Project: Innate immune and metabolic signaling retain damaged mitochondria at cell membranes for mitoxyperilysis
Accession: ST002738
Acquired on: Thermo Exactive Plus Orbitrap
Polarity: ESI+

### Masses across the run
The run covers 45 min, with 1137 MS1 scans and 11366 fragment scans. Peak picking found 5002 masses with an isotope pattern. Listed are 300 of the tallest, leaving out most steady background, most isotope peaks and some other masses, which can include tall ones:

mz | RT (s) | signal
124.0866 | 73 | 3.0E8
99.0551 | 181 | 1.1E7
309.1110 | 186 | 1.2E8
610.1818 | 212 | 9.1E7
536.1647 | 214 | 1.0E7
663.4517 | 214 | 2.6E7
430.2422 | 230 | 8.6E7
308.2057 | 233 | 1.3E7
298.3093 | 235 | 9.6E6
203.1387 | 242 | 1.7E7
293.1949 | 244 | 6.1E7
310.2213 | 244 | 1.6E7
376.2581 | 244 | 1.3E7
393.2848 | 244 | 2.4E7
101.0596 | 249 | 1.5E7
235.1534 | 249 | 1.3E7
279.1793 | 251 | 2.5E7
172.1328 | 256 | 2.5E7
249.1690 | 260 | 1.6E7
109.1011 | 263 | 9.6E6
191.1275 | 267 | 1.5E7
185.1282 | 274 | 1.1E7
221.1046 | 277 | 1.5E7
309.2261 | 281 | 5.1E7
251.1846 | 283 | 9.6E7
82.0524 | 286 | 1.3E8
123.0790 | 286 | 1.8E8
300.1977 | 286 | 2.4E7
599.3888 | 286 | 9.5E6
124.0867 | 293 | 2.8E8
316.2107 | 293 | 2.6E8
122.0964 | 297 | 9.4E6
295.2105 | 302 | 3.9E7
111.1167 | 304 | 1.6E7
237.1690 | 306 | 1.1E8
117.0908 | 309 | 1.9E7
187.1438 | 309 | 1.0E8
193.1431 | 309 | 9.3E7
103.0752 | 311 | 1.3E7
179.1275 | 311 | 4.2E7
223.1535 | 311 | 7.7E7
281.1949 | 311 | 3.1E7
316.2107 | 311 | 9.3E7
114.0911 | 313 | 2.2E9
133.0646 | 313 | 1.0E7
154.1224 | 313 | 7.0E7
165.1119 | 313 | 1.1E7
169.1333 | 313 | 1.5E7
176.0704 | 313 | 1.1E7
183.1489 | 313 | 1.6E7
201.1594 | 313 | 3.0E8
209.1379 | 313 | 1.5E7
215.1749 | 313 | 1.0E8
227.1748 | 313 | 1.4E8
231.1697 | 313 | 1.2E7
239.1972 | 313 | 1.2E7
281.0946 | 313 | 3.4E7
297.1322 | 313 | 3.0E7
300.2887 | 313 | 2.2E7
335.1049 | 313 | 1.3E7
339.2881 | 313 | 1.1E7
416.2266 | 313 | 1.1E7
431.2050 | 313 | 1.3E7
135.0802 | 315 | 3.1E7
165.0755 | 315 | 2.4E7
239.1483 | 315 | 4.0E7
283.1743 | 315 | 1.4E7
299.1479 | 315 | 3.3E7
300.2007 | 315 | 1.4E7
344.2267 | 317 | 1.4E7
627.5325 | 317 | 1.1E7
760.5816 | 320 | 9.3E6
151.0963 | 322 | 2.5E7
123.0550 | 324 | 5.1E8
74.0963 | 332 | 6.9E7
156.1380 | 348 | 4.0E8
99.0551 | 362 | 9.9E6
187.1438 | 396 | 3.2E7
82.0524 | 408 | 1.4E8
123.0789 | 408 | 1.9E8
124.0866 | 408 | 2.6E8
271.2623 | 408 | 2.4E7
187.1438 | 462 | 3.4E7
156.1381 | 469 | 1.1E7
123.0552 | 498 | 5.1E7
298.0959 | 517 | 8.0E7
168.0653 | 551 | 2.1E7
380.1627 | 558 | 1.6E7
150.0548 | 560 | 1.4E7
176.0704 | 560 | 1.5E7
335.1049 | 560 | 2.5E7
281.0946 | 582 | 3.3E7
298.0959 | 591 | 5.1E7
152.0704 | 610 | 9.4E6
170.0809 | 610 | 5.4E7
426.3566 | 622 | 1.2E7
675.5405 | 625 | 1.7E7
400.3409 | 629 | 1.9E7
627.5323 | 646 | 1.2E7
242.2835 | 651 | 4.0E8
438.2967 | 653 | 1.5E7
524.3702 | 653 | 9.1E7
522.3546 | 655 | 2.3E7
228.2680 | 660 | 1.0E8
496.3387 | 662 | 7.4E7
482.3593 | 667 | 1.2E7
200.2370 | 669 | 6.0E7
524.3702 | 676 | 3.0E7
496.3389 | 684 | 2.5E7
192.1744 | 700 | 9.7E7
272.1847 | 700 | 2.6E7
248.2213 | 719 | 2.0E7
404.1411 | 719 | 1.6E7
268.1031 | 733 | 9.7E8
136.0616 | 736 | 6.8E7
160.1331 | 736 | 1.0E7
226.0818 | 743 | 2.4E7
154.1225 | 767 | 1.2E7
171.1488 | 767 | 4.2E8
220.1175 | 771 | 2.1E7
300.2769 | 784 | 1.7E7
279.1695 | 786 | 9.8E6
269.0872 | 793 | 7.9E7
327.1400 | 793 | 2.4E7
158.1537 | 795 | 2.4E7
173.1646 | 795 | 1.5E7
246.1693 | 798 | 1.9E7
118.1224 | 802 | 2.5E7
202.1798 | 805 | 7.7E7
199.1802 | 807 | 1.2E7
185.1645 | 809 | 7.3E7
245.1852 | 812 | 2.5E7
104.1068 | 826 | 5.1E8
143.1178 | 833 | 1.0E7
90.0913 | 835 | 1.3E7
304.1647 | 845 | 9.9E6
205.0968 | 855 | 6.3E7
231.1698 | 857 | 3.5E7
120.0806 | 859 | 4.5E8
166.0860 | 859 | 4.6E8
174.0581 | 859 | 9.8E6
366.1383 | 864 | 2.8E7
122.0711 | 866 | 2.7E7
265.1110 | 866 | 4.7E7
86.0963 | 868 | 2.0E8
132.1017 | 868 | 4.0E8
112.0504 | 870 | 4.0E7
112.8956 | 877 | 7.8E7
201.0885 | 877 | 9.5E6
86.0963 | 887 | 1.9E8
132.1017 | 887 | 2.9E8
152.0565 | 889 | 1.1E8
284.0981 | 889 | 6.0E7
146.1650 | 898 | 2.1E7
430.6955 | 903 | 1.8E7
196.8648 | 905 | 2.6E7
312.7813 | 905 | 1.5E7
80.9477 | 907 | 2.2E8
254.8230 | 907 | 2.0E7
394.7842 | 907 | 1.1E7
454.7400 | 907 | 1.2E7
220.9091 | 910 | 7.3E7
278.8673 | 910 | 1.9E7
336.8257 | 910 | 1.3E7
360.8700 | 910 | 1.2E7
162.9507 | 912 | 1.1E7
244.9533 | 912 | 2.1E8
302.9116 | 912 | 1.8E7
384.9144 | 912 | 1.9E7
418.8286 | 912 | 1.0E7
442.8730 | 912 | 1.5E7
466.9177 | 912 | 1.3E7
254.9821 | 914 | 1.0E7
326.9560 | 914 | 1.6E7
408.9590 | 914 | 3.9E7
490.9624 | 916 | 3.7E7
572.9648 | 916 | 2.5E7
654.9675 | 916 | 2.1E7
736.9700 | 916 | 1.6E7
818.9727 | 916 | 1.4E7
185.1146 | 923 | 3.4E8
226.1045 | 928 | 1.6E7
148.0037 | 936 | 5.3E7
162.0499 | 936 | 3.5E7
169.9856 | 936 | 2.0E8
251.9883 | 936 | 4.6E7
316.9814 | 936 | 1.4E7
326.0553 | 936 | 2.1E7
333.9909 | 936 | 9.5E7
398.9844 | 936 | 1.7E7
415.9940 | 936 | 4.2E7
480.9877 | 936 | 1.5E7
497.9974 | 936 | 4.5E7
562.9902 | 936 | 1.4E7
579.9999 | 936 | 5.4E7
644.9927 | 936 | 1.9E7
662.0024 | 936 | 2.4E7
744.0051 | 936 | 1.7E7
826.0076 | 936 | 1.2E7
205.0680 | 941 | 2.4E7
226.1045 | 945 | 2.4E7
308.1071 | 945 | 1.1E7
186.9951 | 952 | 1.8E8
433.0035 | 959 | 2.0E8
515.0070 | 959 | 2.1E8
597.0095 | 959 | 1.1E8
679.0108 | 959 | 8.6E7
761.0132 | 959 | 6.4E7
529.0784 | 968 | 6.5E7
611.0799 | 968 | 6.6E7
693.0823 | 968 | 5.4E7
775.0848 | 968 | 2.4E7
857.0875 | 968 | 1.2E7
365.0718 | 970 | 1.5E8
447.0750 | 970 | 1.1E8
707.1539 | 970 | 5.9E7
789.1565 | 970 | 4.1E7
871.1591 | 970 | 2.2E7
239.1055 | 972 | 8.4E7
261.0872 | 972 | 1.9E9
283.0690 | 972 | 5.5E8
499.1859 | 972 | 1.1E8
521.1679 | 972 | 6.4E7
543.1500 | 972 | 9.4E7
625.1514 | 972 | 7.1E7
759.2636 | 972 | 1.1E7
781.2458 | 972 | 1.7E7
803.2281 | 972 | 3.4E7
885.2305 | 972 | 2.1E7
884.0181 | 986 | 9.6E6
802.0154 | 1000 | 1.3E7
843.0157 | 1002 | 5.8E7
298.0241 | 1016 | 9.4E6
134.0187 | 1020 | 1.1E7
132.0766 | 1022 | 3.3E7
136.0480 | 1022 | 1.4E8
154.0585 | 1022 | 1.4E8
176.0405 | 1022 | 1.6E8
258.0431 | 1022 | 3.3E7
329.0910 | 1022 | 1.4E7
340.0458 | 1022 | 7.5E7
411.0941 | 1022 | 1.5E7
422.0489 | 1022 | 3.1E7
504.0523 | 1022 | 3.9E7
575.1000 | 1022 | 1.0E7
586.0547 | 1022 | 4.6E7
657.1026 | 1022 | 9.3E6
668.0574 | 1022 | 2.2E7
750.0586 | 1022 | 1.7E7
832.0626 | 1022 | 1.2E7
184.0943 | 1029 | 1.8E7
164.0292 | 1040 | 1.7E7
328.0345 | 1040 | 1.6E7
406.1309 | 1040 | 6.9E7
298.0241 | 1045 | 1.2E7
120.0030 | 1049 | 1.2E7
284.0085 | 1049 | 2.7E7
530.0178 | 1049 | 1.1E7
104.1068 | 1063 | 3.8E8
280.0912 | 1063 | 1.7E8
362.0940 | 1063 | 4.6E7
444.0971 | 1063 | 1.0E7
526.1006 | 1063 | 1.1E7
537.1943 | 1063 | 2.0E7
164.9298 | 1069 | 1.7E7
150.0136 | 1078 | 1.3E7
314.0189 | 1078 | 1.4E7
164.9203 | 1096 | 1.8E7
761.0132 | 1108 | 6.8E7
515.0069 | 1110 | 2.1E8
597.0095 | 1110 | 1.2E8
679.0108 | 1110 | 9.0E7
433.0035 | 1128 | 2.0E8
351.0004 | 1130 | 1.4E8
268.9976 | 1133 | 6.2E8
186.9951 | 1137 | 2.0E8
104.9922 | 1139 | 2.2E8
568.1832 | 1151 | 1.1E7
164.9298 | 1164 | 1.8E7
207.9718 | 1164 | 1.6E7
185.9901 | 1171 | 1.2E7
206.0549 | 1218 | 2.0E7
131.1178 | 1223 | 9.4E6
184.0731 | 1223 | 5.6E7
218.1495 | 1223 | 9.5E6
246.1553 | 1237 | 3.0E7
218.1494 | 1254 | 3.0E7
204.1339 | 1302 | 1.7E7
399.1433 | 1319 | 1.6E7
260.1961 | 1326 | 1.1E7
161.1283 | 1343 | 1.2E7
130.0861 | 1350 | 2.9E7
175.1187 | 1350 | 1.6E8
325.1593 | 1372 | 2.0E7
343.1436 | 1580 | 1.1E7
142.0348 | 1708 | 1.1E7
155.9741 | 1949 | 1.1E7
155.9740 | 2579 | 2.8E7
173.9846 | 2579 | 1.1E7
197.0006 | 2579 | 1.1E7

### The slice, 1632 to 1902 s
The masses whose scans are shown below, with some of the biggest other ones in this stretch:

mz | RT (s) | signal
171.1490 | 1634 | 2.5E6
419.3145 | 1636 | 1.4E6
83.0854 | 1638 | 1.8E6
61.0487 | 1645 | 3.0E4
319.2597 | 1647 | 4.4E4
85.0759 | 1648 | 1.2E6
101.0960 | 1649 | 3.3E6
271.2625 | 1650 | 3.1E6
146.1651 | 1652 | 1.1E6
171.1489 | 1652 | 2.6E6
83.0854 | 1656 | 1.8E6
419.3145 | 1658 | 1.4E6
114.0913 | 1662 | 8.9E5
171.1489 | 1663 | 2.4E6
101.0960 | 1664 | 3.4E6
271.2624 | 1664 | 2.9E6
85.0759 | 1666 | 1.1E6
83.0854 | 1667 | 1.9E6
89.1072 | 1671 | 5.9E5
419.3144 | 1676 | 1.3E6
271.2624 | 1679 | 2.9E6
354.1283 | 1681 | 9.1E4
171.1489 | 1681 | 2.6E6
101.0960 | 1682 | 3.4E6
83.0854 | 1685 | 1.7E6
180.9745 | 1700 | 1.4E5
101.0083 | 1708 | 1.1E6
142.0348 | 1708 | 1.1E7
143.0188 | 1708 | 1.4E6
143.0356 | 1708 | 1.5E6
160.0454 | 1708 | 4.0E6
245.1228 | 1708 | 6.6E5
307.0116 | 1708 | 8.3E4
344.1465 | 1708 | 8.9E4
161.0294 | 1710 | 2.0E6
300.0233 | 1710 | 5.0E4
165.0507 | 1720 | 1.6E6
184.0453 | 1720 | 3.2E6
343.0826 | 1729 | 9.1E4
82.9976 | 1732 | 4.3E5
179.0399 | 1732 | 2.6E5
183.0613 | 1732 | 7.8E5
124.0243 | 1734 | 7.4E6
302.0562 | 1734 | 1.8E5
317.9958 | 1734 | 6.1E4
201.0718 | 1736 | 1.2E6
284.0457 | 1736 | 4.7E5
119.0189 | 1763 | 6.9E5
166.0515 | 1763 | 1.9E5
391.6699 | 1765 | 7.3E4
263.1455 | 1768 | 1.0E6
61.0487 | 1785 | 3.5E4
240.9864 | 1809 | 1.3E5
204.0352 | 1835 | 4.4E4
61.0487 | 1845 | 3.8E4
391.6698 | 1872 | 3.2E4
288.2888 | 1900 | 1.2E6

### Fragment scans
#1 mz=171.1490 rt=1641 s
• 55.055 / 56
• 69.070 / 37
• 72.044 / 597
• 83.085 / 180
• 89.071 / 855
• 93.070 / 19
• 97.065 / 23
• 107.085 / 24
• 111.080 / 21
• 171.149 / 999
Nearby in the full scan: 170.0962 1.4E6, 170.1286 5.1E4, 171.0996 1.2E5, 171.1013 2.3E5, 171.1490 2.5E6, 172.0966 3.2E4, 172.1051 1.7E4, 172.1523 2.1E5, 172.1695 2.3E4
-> Likely formula C9H18N2O ([M+H]+, ion C9H19N2O+). Confidence 0.90.
Fragment ions: 55.055 C4H7+; 69.070 C5H9+; 72.044 C3H6NO+; 83.085 C6H11+; 89.071 C3H9N2O+; 171.149 C9H19N2O+ (precursor)
Chance of each structure for C9H18N2O [M+H]+: 3-Cyclohexyl-1,1-dimethylurea, CN(C)C(=O)NC1CCCCC1, p=28%; none of these, p=72%

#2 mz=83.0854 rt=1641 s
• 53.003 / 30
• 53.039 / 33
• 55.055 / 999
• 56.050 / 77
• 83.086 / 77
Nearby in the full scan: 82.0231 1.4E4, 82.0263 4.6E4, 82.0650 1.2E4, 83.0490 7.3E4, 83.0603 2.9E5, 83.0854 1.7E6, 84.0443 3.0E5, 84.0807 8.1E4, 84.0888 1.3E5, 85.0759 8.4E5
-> Composition C6H11+; not identified further. May be an in-source fragment. Confidence 0.99.
Fragment ions: 55.055 C4H7+; 83.086 C6H11+ (precursor)

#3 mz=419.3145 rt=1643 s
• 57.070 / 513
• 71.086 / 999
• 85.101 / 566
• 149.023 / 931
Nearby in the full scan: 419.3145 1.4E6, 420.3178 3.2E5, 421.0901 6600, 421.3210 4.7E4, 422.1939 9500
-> Level 4: C26H43O4+.
Fragment ions: 57.070 C4H9+; 71.086 C5H11+; 85.101 C6H13+; 149.023 C8H5O3+

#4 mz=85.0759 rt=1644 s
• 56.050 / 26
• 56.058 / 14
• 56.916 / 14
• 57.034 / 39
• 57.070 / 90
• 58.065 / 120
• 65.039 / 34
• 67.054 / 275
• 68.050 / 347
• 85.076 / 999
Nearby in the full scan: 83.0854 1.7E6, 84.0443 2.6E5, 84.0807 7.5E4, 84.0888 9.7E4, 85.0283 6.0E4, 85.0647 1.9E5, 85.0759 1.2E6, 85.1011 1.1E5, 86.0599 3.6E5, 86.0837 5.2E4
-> Likely formula C4H8N2 ([M+H]+, ion C4H9N2+). Confidence 0.95.
Fragment ions: 56.050 C3H6N+; 58.065 C3H8N+; 68.050 C4H6N+; 85.076 C4H9N2+ (precursor)
Chance of each structure for C4H8N2 [M+H]+: 4-aminobutanenitrile, N#CCCCN, p=11%; none of these, p=89%

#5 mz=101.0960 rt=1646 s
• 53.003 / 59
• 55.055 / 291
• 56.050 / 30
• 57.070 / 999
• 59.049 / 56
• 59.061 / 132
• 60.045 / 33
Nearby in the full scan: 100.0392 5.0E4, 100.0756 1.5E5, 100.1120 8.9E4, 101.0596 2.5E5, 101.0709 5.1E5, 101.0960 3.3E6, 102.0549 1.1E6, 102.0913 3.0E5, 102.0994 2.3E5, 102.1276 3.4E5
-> Likely formula C6H12O ([M+H]+, ion C6H13O+). Confidence 0.91. Class: Organooxygen compounds.
Fragment ions: 55.055 C4H7+; 57.070 C4H9+; 59.049 C3H7O+
Chance of each structure: n-Butyl vinyl ether, C=COCCCC as [M+H]+, p=16%; 2-Butoxyethanol, CCCCOCCO as [M+H-H2O]+, p=4%; 1-ethenoxy-2-methylpropane, C=COCC(C)C as [M+H]+, p=4%; 3-methylpentanal, CCC(C)CC=O as [M+H]+, p=3%; 3,3-Dimethylbutyraldehyde, CC(C)(C)CC=O as [M+H]+, p=3%; none of these, p=70%

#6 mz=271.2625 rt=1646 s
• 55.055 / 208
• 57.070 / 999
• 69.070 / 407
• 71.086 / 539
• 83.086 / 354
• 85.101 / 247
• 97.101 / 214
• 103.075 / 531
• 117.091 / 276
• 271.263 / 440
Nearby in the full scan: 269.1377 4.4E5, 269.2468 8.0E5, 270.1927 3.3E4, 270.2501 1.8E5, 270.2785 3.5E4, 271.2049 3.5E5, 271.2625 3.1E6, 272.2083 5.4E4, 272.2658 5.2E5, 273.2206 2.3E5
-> Likely formula C17H34O2 ([M+H]+, ion C17H35O2+). Confidence 0.99. Class: Fatty Acyls.
Fragment ions: 55.055 C4H7+; 57.070 C4H9+; 69.070 C5H9+; 71.086 C5H11+; 83.086 C6H11+; 85.101 C6H13+; 97.101 C7H13+; 103.075 C5H11O2+; 117.091 C6H13O2+; 271.263 C17H35O2+ (precursor)
Chance of each structure for C17H34O2 [M+H]+: Methyl hexadecanoate, CCCCCCCCCCCCCCCC(=O)OC, p=26%; none of these, p=74%

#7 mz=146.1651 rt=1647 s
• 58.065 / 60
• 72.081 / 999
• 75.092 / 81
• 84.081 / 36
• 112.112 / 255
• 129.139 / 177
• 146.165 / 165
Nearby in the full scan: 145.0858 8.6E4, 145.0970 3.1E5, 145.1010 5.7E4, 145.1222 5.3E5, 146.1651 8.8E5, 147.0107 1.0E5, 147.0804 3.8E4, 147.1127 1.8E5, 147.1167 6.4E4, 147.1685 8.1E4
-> [M+H]+, C7H19N3, NCCCCNCCCN, spermidine [level 2]. Compound class: Organonitrogen compounds.
Fragment ions: 58.065 C3H8N+; 72.081 C4H10N+ from *CCCCN; 75.092 C3H11N2+; 129.139 C7H17N2+; 146.165 C7H20N3+ (precursor)

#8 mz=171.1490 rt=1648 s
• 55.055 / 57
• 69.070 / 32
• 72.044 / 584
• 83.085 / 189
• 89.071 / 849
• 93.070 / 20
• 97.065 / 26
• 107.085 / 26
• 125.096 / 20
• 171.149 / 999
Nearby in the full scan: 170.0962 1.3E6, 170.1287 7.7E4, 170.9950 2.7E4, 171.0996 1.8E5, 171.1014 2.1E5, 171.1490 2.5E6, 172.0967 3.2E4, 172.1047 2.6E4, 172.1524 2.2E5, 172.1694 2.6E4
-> Likely formula C9H18N2O ([M+H]+, ion C9H19N2O+). Confidence 0.90.
Fragment ions: 55.055 C4H7+; 72.044 C3H6NO+; 83.085 C6H11+; 89.071 C3H9N2O+; 171.149 C9H19N2O+ (precursor)
Chance of each structure for C9H18N2O [M+H]+: 3-Cyclohexyl-1,1-dimethylurea, CN(C)C(=O)NC1CCCCC1, p=28%; none of these, p=72%

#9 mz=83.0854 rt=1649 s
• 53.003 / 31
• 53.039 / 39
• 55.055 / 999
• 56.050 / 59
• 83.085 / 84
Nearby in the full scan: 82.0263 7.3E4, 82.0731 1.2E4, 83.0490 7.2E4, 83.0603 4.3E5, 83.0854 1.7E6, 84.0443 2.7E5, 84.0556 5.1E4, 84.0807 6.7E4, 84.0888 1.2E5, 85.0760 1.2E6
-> Composition C6H11+; not identified further. May be an in-source fragment. Confidence 0.99.
Fragment ions: 55.055 C4H7+; 83.085 C6H11+ (precursor)

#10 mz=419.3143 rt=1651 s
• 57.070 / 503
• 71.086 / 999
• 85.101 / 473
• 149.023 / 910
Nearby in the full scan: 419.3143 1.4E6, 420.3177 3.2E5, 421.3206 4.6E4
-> Level 4: C26H43O4+.
Fragment ions: 57.070 C4H9+; 71.086 C5H11+; 85.101 C6H13+; 149.023 C8H5O3+

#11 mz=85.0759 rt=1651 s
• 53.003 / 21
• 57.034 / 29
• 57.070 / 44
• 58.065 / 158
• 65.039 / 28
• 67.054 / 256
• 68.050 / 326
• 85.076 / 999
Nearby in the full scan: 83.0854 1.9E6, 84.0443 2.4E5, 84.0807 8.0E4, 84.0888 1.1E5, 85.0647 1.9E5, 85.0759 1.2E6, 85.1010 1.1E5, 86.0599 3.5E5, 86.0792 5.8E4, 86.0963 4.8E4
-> Likely formula C4H8N2 ([M+H]+, ion C4H9N2+). Confidence 0.95.
Fragment ions: 58.065 C3H8N+; 68.050 C4H6N+; 85.076 C4H9N2+ (precursor)
Chance of each structure for C4H8N2 [M+H]+: 4-aminobutanenitrile, N#CCCCN, p=11%; none of these, p=89%

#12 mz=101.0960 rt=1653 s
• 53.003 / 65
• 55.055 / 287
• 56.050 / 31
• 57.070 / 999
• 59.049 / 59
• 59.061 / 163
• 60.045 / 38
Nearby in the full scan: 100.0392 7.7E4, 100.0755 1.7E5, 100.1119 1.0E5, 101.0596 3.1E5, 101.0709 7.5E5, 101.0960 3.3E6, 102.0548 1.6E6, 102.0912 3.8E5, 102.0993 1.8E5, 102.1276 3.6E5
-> Likely formula C6H12O ([M+H]+, ion C6H13O+). Confidence 0.91. Class: Organooxygen compounds.
Fragment ions: 55.055 C4H7+; 57.070 C4H9+; 59.049 C3H7O+
Chance of each structure: n-Butyl vinyl ether, C=COCCCC as [M+H]+, p=16%; 2-Butoxyethanol, CCCCOCCO as [M+H-H2O]+, p=4%; 1-ethenoxy-2-methylpropane, C=COCC(C)C as [M+H]+, p=4%; 3-methylpentanal, CCC(C)CC=O as [M+H]+, p=3%; 3,3-Dimethylbutyraldehyde, CC(C)(C)CC=O as [M+H]+, p=3%; none of these, p=70%

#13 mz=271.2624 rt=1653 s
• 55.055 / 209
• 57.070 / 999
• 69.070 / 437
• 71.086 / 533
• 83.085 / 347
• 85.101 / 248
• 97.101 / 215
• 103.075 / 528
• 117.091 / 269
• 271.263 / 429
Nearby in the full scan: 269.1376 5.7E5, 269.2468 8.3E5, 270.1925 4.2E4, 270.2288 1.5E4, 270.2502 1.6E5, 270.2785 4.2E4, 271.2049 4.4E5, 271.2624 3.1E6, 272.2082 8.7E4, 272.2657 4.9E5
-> Likely formula C17H34O2 ([M+H]+, ion C17H35O2+). Confidence 0.99. Class: Fatty Acyls.
Fragment ions: 55.055 C4H7+; 57.070 C4H9+; 69.070 C5H9+; 71.086 C5H11+; 83.085 C6H11+; 85.101 C6H13+; 97.101 C7H13+; 103.075 C5H11O2+; 117.091 C6H13O2+; 271.263 C17H35O2+ (precursor)
Chance of each structure for C17H34O2 [M+H]+: Methyl hexadecanoate, CCCCCCCCCCCCCCCC(=O)OC, p=26%; none of these, p=74%

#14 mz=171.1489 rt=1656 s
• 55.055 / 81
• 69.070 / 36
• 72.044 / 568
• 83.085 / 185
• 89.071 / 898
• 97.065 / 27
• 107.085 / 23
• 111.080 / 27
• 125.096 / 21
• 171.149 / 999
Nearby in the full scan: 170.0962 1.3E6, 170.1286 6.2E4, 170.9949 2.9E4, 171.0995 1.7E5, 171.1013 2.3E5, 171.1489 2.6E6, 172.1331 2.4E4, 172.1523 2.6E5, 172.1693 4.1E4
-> Likely formula C9H18N2O ([M+H]+, ion C9H19N2O+). Confidence 0.92.
Fragment ions: 55.055 C4H7+; 69.070 C5H9+; 72.044 C3H6NO+; 83.085 C6H11+; 89.071 C3H9N2O+; 171.149 C9H19N2O+ (precursor)
Chance of each structure for C9H18N2O [M+H]+: 3-Cyclohexyl-1,1-dimethylurea, CN(C)C(=O)NC1CCCCC1, p=50%; none of these, p=50%

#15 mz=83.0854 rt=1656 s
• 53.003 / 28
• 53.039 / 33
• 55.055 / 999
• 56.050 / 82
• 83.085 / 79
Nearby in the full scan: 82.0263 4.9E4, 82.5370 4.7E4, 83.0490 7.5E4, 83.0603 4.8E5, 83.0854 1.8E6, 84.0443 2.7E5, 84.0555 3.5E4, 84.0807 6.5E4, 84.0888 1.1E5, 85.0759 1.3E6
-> Composition C6H11+; not identified further. May be an in-source fragment. Confidence 0.99.
Fragment ions: 55.055 C4H7+; 83.085 C6H11+ (precursor)

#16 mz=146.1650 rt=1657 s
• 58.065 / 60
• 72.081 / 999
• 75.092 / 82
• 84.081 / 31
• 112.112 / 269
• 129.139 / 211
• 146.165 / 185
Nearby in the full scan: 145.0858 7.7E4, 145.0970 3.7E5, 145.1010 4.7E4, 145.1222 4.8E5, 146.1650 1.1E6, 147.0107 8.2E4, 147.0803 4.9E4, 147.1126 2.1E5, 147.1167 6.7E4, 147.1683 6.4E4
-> spermidine, C7H19N3, [M+H]+, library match (level 2). SMILES NCCCCNCCCN. Compound class: Organic nitrogen compounds / Organonitrogen compounds.
Fragment ions: 58.065 C3H8N+; 72.081 C4H10N+ from *CCCCN; 75.092 C3H11N2+; 129.139 C7H17N2+; 146.165 C7H20N3+ (precursor)

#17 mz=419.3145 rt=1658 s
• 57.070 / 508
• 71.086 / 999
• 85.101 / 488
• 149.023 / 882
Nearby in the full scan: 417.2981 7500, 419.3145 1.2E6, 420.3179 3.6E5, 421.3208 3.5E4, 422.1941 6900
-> Formula only (level 4): ion C26H43O4+; adduct uncertain.
Fragment ions: 57.070 C4H9+; 71.086 C5H11+; 85.101 C6H13+; 149.023 C8H5O3+

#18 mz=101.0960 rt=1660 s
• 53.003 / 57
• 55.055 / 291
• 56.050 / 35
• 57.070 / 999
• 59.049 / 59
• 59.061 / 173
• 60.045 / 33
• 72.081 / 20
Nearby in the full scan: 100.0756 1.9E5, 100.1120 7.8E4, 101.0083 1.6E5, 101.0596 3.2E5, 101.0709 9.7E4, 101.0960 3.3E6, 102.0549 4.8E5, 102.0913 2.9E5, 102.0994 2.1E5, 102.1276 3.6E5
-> Likely formula C6H12O ([M+H]+, ion C6H13O+). Confidence 0.91. Class: Organooxygen compounds.
Fragment ions: 55.055 C4H7+; 57.070 C4H9+; 59.049 C3H7O+
Chance of each structure: n-Butyl vinyl ether, C=COCCCC as [M+H]+, p=16%; 2-Butoxyethanol, CCCCOCCO as [M+H-H2O]+, p=4%; 1-ethenoxy-2-methylpropane, C=COCC(C)C as [M+H]+, p=4%; 3-methylpentanal, CCC(C)CC=O as [M+H]+, p=3%; 3,3-Dimethylbutyraldehyde, CC(C)(C)CC=O as [M+H]+, p=3%; none of these, p=70%

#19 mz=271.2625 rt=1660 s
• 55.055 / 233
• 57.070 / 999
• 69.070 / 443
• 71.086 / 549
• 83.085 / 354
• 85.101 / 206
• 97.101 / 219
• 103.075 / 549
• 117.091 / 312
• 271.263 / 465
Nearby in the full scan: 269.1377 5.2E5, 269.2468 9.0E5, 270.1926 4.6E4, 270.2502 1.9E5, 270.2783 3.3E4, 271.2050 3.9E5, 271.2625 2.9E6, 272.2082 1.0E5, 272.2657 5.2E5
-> Likely formula C17H34O2 ([M+H]+, ion C17H35O2+). Confidence 0.99. Class: Fatty Acyls.
Fragment ions: 55.055 C4H7+; 57.070 C4H9+; 69.070 C5H9+; 71.086 C5H11+; 83.085 C6H11+; 85.101 C6H13+; 97.101 C7H13+; 103.075 C5H11O2+; 117.091 C6H13O2+; 271.263 C17H35O2+ (precursor)
Chance of each structure for C17H34O2 [M+H]+: Methyl hexadecanoate, CCCCCCCCCCCCCCCC(=O)OC, p=26%; none of these, p=74%

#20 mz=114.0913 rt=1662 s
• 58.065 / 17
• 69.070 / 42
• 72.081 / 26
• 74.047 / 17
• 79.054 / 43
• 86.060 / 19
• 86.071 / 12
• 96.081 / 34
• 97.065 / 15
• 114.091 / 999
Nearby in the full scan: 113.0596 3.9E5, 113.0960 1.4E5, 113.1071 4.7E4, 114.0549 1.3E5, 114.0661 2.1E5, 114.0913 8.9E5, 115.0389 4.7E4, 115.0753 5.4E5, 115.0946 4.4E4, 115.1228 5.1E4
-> Composition C6H12NO+; not identified further. Confidence 1.00.
Fragment ions: 58.065 C3H8N+; 69.070 C5H9+; 72.081 C4H10N+; 79.054 C6H7+; 86.060 C4H8NO+; 96.081 C6H10N+; 97.065 C6H9O+; 114.091 C6H12NO+ (precursor)

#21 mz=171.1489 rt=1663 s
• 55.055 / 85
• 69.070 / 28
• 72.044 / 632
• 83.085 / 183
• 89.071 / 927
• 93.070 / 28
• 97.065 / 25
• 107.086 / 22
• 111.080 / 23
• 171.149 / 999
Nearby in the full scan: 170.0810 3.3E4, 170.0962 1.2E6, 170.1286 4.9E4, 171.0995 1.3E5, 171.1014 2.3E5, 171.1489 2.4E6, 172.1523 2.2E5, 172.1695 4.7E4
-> Likely formula C9H18N2O ([M+H]+, ion C9H19N2O+). Confidence 0.90.
Fragment ions: 55.055 C4H7+; 72.044 C3H6NO+; 83.085 C6H11+; 89.071 C3H9N2O+; 171.149 C9H19N2O+ (precursor)
Chance of each structure for C9H18N2O [M+H]+: 3-Cyclohexyl-1,1-dimethylurea, CN(C)C(=O)NC1CCCCC1, p=28%; none of these, p=72%

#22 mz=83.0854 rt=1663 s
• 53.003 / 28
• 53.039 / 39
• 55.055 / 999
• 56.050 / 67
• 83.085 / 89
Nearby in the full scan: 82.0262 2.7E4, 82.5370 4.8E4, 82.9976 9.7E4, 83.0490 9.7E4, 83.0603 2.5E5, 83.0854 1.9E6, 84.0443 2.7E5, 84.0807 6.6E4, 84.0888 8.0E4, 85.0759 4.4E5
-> Composition C6H11+; not identified further. May be an in-source fragment. Confidence 0.99.
Fragment ions: 55.055 C4H7+; 83.085 C6H11+ (precursor)

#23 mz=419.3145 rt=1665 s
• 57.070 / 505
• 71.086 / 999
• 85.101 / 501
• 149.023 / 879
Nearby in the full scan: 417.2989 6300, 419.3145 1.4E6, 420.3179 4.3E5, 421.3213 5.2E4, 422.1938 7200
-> Precursor ion composition C26H43O4+; no structure assigned.
Fragment ions: 57.070 C4H9+; 71.086 C5H11+; 85.101 C6H13+; 149.023 C8H5O3+

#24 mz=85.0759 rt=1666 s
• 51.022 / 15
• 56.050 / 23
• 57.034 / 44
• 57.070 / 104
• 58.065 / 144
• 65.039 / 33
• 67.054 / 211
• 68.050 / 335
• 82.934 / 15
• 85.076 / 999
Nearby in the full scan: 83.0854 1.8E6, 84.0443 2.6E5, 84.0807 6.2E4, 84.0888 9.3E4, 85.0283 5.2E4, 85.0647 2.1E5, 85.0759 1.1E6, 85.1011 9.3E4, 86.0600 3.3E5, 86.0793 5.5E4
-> Likely formula C4H8N2 ([M+H]+, ion C4H9N2+). Confidence 0.95.
Fragment ions: 56.050 C3H6N+; 58.065 C3H8N+; 68.050 C4H6N+; 85.076 C4H9N2+ (precursor)
Chance of each structure for C4H8N2 [M+H]+: 4-aminobutanenitrile, N#CCCCN, p=11%; none of these, p=89%

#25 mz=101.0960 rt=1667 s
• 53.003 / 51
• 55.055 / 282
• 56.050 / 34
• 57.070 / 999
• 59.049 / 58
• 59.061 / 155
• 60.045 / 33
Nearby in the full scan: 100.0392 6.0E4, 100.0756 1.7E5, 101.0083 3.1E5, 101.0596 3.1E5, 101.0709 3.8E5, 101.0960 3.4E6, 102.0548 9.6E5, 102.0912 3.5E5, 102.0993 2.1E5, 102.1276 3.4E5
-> Likely formula C6H12O ([M+H]+, ion C6H13O+). Confidence 0.91. Class: Organooxygen compounds.
Fragment ions: 55.055 C4H7+; 57.070 C4H9+; 59.049 C3H7O+
Chance of each structure: n-Butyl vinyl ether, C=COCCCC as [M+H]+, p=16%; 2-Butoxyethanol, CCCCOCCO as [M+H-H2O]+, p=4%; 1-ethenoxy-2-methylpropane, C=COCC(C)C as [M+H]+, p=4%; 3-methylpentanal, CCC(C)CC=O as [M+H]+, p=3%; 3,3-Dimethylbutyraldehyde, CC(C)(C)CC=O as [M+H]+, p=3%; none of these, p=70%

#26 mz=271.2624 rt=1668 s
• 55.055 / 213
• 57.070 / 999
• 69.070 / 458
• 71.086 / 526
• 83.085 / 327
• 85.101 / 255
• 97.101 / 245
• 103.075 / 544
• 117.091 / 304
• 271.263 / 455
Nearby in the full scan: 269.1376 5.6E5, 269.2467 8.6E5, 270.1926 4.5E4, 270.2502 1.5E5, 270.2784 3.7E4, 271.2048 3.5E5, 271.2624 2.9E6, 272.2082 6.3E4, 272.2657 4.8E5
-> Likely formula C17H34O2 ([M+H]+, ion C17H35O2+). Confidence 0.99. Class: Fatty Acyls.
Fragment ions: 55.055 C4H7+; 57.070 C4H9+; 69.070 C5H9+; 71.086 C5H11+; 83.085 C6H11+; 85.101 C6H13+; 97.101 C7H13+; 103.075 C5H11O2+; 117.091 C6H13O2+; 271.263 C17H35O2+ (precursor)
Chance of each structure for C17H34O2 [M+H]+: Methyl hexadecanoate, CCCCCCCCCCCCCCCC(=O)OC, p=26%; none of these, p=74%

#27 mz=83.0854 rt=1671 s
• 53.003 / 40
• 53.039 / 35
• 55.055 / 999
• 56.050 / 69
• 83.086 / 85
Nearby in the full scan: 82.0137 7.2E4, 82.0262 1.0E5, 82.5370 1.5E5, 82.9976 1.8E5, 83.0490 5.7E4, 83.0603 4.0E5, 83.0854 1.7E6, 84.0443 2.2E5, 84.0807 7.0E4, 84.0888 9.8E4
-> Composition C6H11+; not identified further. May be an in-source fragment. Confidence 0.99.
Fragment ions: 55.055 C4H7+; 83.086 C6H11+ (precursor)

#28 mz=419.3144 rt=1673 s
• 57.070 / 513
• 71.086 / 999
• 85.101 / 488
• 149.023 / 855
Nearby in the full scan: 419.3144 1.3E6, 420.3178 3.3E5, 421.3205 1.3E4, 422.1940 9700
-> Formula only (level 4): ion C26H43O4+; adduct uncertain.
Fragment ions: 57.070 C4H9+; 71.086 C5H11+; 85.101 C6H13+; 149.023 C8H5O3+

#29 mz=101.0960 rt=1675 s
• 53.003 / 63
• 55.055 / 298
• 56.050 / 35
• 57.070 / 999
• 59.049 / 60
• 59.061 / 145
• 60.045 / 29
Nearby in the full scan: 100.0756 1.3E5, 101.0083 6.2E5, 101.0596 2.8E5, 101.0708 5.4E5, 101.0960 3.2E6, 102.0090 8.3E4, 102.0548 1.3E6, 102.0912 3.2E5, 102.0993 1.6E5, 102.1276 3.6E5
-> Likely formula C6H12O ([M+H]+, ion C6H13O+). Confidence 0.91. Class: Organooxygen compounds.
Fragment ions: 55.055 C4H7+; 57.070 C4H9+; 59.049 C3H7O+
Chance of each structure: n-Butyl vinyl ether, C=COCCCC as [M+H]+, p=16%; 2-Butoxyethanol, CCCCOCCO as [M+H-H2O]+, p=4%; 1-ethenoxy-2-methylpropane, C=COCC(C)C as [M+H]+, p=4%; 3-methylpentanal, CCC(C)CC=O as [M+H]+, p=3%; 3,3-Dimethylbutyraldehyde, CC(C)(C)CC=O as [M+H]+, p=3%; none of these, p=70%

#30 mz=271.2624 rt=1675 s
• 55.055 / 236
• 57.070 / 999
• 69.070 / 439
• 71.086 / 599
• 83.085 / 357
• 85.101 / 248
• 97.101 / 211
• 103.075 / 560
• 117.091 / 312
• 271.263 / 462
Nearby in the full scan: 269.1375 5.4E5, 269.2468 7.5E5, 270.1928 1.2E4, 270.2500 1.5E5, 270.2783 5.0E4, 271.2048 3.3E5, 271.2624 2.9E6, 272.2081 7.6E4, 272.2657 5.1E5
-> Likely formula C17H34O2 ([M+H]+, ion C17H35O2+). Confidence 0.99. Class: Fatty Acyls.
Fragment ions: 55.055 C4H7+; 57.070 C4H9+; 69.070 C5H9+; 71.086 C5H11+; 83.085 C6H11+; 85.101 C6H13+; 97.101 C7H13+; 103.075 C5H11O2+; 117.091 C6H13O2+; 271.263 C17H35O2+ (precursor)
Chance of each structure for C17H34O2 [M+H]+: Methyl hexadecanoate, CCCCCCCCCCCCCCCC(=O)OC, p=26%; none of these, p=74%

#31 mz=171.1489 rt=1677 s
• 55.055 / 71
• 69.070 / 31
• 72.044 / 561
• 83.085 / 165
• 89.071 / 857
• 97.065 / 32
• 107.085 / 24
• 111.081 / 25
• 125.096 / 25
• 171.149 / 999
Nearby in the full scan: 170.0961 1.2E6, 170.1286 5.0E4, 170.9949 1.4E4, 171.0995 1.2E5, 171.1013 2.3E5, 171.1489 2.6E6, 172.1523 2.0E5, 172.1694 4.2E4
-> Likely formula C9H18N2O ([M+H]+, ion C9H19N2O+). Confidence 0.92.
Fragment ions: 55.055 C4H7+; 72.044 C3H6NO+; 83.085 C6H11+; 89.071 C3H9N2O+; 171.149 C9H19N2O+ (precursor)
Chance of each structure for C9H18N2O [M+H]+: 3-Cyclohexyl-1,1-dimethylurea, CN(C)C(=O)NC1CCCCC1, p=49%; none of these, p=51%

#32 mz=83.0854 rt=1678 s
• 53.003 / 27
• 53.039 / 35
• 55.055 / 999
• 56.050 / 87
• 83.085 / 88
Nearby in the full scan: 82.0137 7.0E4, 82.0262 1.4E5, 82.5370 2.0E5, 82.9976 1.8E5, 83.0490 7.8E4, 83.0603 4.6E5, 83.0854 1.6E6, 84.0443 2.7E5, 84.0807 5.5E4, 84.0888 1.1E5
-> Composition C6H11+; not identified further. May be an in-source fragment. Confidence 0.99.
Fragment ions: 55.055 C4H7+; 83.085 C6H11+ (precursor)

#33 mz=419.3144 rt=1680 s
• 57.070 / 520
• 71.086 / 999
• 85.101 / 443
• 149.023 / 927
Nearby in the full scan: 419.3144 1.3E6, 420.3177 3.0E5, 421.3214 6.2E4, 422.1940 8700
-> Formula only (level 4): ion C26H43O4+; adduct uncertain.
Fragment ions: 57.070 C4H9+; 71.086 C5H11+; 85.101 C6H13+; 149.023 C8H5O3+

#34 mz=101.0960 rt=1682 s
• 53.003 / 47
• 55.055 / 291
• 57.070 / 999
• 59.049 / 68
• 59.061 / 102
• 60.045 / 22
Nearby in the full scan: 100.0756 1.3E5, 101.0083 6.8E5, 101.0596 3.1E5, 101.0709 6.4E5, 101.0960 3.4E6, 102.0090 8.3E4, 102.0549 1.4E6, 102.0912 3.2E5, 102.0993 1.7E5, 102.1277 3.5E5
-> Likely formula C6H12O ([M+H]+, ion C6H13O+). Confidence 0.91. Class: Organooxygen compounds.
Fragment ions: 55.055 C4H7+; 57.070 C4H9+; 59.049 C3H7O+
Chance of each structure: n-Butyl vinyl ether, C=COCCCC as [M+H]+, p=16%; 2-Butoxyethanol, CCCCOCCO as [M+H-H2O]+, p=4%; 1-ethenoxy-2-methylpropane, C=COCC(C)C as [M+H]+, p=4%; 3-methylpentanal, CCC(C)CC=O as [M+H]+, p=3%; 3,3-Dimethylbutyraldehyde, CC(C)(C)CC=O as [M+H]+, p=3%; none of these, p=70%

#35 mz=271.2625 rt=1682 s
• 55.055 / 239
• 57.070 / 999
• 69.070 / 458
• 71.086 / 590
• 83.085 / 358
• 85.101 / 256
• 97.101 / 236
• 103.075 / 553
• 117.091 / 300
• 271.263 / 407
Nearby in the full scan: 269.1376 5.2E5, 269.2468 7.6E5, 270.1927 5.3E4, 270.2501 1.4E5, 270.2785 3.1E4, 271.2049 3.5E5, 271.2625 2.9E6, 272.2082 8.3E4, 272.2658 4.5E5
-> Likely formula C17H34O2 ([M+H]+, ion C17H35O2+). Confidence 0.99. Class: Fatty Acyls.
Fragment ions: 55.055 C4H7+; 57.070 C4H9+; 69.070 C5H9+; 71.086 C5H11+; 83.085 C6H11+; 85.101 C6H13+; 97.101 C7H13+; 103.075 C5H11O2+; 117.091 C6H13O2+; 271.263 C17H35O2+ (precursor)
Chance of each structure for C17H34O2 [M+H]+: Methyl hexadecanoate, CCCCCCCCCCCCCCCC(=O)OC, p=26%; none of these, p=74%

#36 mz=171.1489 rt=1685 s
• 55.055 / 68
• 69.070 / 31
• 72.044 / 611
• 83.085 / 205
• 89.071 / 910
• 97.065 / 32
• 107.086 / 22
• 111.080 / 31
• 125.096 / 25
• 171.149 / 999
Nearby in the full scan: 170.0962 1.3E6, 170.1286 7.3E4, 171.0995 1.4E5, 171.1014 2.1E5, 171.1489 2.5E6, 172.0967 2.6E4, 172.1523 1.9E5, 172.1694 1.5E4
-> Likely formula C9H18N2O ([M+H]+, ion C9H19N2O+). Confidence 0.89.
Fragment ions: 55.055 C4H7+; 72.044 C3H6NO+; 83.085 C6H11+; 89.071 C3H9N2O+; 171.149 C9H19N2O+ (precursor)
Chance of each structure for C9H18N2O [M+H]+: 3-Cyclohexyl-1,1-dimethylurea, CN(C)C(=O)NC1CCCCC1, p=28%; none of these, p=72%

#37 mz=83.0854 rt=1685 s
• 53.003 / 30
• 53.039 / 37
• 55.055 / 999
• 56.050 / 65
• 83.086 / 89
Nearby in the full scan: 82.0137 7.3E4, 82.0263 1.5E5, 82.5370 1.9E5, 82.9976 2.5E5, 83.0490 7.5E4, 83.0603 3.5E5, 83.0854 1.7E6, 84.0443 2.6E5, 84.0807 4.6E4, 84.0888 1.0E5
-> Composition C6H11+; not identified further. May be an in-source fragment. Confidence 0.99.
Fragment ions: 55.055 C4H7+; 83.086 C6H11+ (precursor)

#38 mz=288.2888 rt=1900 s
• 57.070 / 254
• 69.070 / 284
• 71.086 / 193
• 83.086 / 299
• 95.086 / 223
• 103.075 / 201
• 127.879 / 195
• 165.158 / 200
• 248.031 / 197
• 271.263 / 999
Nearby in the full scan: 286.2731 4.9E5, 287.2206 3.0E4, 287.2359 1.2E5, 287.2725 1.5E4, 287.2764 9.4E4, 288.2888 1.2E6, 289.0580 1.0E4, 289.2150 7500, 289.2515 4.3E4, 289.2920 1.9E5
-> Composition C17H38NO2+; not identified further. Confidence 0.99.
Fragment ions: 57.070 C4H9+; 69.070 C5H9+; 71.086 C5H11+; 83.086 C6H11+; 95.086 C7H11+; 103.075 C5H11O2+; 271.263 C17H35O2+

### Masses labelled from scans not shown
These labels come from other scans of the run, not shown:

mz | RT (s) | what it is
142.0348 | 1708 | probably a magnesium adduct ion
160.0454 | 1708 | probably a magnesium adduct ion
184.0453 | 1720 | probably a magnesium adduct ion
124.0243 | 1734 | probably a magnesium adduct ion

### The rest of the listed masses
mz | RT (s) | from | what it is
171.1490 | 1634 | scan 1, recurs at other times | probably C9H18N2O [M+H]+ (perhaps background, or a peak's tail)
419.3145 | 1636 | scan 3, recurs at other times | C26H43O4+ (perhaps background, or a peak's tail)
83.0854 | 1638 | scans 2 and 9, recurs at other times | C6H11+ (perhaps background, or a peak's tail)
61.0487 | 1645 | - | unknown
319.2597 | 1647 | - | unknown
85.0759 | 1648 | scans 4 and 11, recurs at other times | probably C4H8N2 [M+H]+ (perhaps background, or a peak's tail)
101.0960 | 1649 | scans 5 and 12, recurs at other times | probably C6H12O [M+H]+ (perhaps background, or a peak's tail)
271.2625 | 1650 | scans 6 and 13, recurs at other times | probably C17H34O2 [M+H]+ (perhaps background, or a peak's tail)
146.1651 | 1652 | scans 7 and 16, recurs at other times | putatively spermidine, C7H19N3 [M+H]+ (perhaps background, or a peak's tail)
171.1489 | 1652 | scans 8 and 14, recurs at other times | probably C9H18N2O [M+H]+ (perhaps background, or a peak's tail)
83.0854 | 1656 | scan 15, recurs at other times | C6H11+ (perhaps background, or a peak's tail)
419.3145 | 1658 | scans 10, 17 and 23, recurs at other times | C26H43O4+ (perhaps background, or a peak's tail)
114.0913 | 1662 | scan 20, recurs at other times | C6H12NO+ (perhaps background, or a peak's tail)
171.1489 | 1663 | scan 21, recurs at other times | probably C9H18N2O [M+H]+ (perhaps background, or a peak's tail)
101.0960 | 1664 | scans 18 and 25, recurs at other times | probably C6H12O [M+H]+ (perhaps background, or a peak's tail)
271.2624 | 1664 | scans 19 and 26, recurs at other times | probably C17H34O2 [M+H]+ (perhaps background, or a peak's tail)
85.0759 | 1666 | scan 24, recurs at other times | probably C4H8N2 [M+H]+ (perhaps background, or a peak's tail)
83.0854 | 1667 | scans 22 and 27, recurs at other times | C6H11+ (perhaps background, or a peak's tail)
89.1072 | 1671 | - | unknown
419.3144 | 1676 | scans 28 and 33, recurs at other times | C26H43O4+ (perhaps background, or a peak's tail)
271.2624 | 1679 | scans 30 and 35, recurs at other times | probably C17H34O2 [M+H]+ (perhaps background, or a peak's tail)
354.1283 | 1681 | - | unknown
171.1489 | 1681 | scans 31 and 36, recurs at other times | probably C9H18N2O [M+H]+ (perhaps background, or a peak's tail)
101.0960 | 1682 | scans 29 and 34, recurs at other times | probably C6H12O [M+H]+ (perhaps background, or a peak's tail)
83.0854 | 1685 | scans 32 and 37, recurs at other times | C6H11+ (perhaps background, or a peak's tail)
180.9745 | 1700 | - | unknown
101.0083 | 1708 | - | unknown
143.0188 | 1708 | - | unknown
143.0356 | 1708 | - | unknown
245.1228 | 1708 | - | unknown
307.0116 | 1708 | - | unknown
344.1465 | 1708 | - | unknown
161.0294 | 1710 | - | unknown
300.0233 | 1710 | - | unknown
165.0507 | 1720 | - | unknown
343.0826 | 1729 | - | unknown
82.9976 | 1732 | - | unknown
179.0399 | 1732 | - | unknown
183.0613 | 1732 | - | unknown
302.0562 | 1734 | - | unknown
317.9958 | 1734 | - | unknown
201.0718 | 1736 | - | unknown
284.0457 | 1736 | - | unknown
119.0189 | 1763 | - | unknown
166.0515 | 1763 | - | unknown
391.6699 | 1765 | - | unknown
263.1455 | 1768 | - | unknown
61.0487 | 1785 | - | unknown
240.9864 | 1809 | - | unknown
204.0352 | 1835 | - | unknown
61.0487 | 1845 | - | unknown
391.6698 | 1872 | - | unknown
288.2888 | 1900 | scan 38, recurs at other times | C17H38NO2+ (perhaps background, or a peak's tail)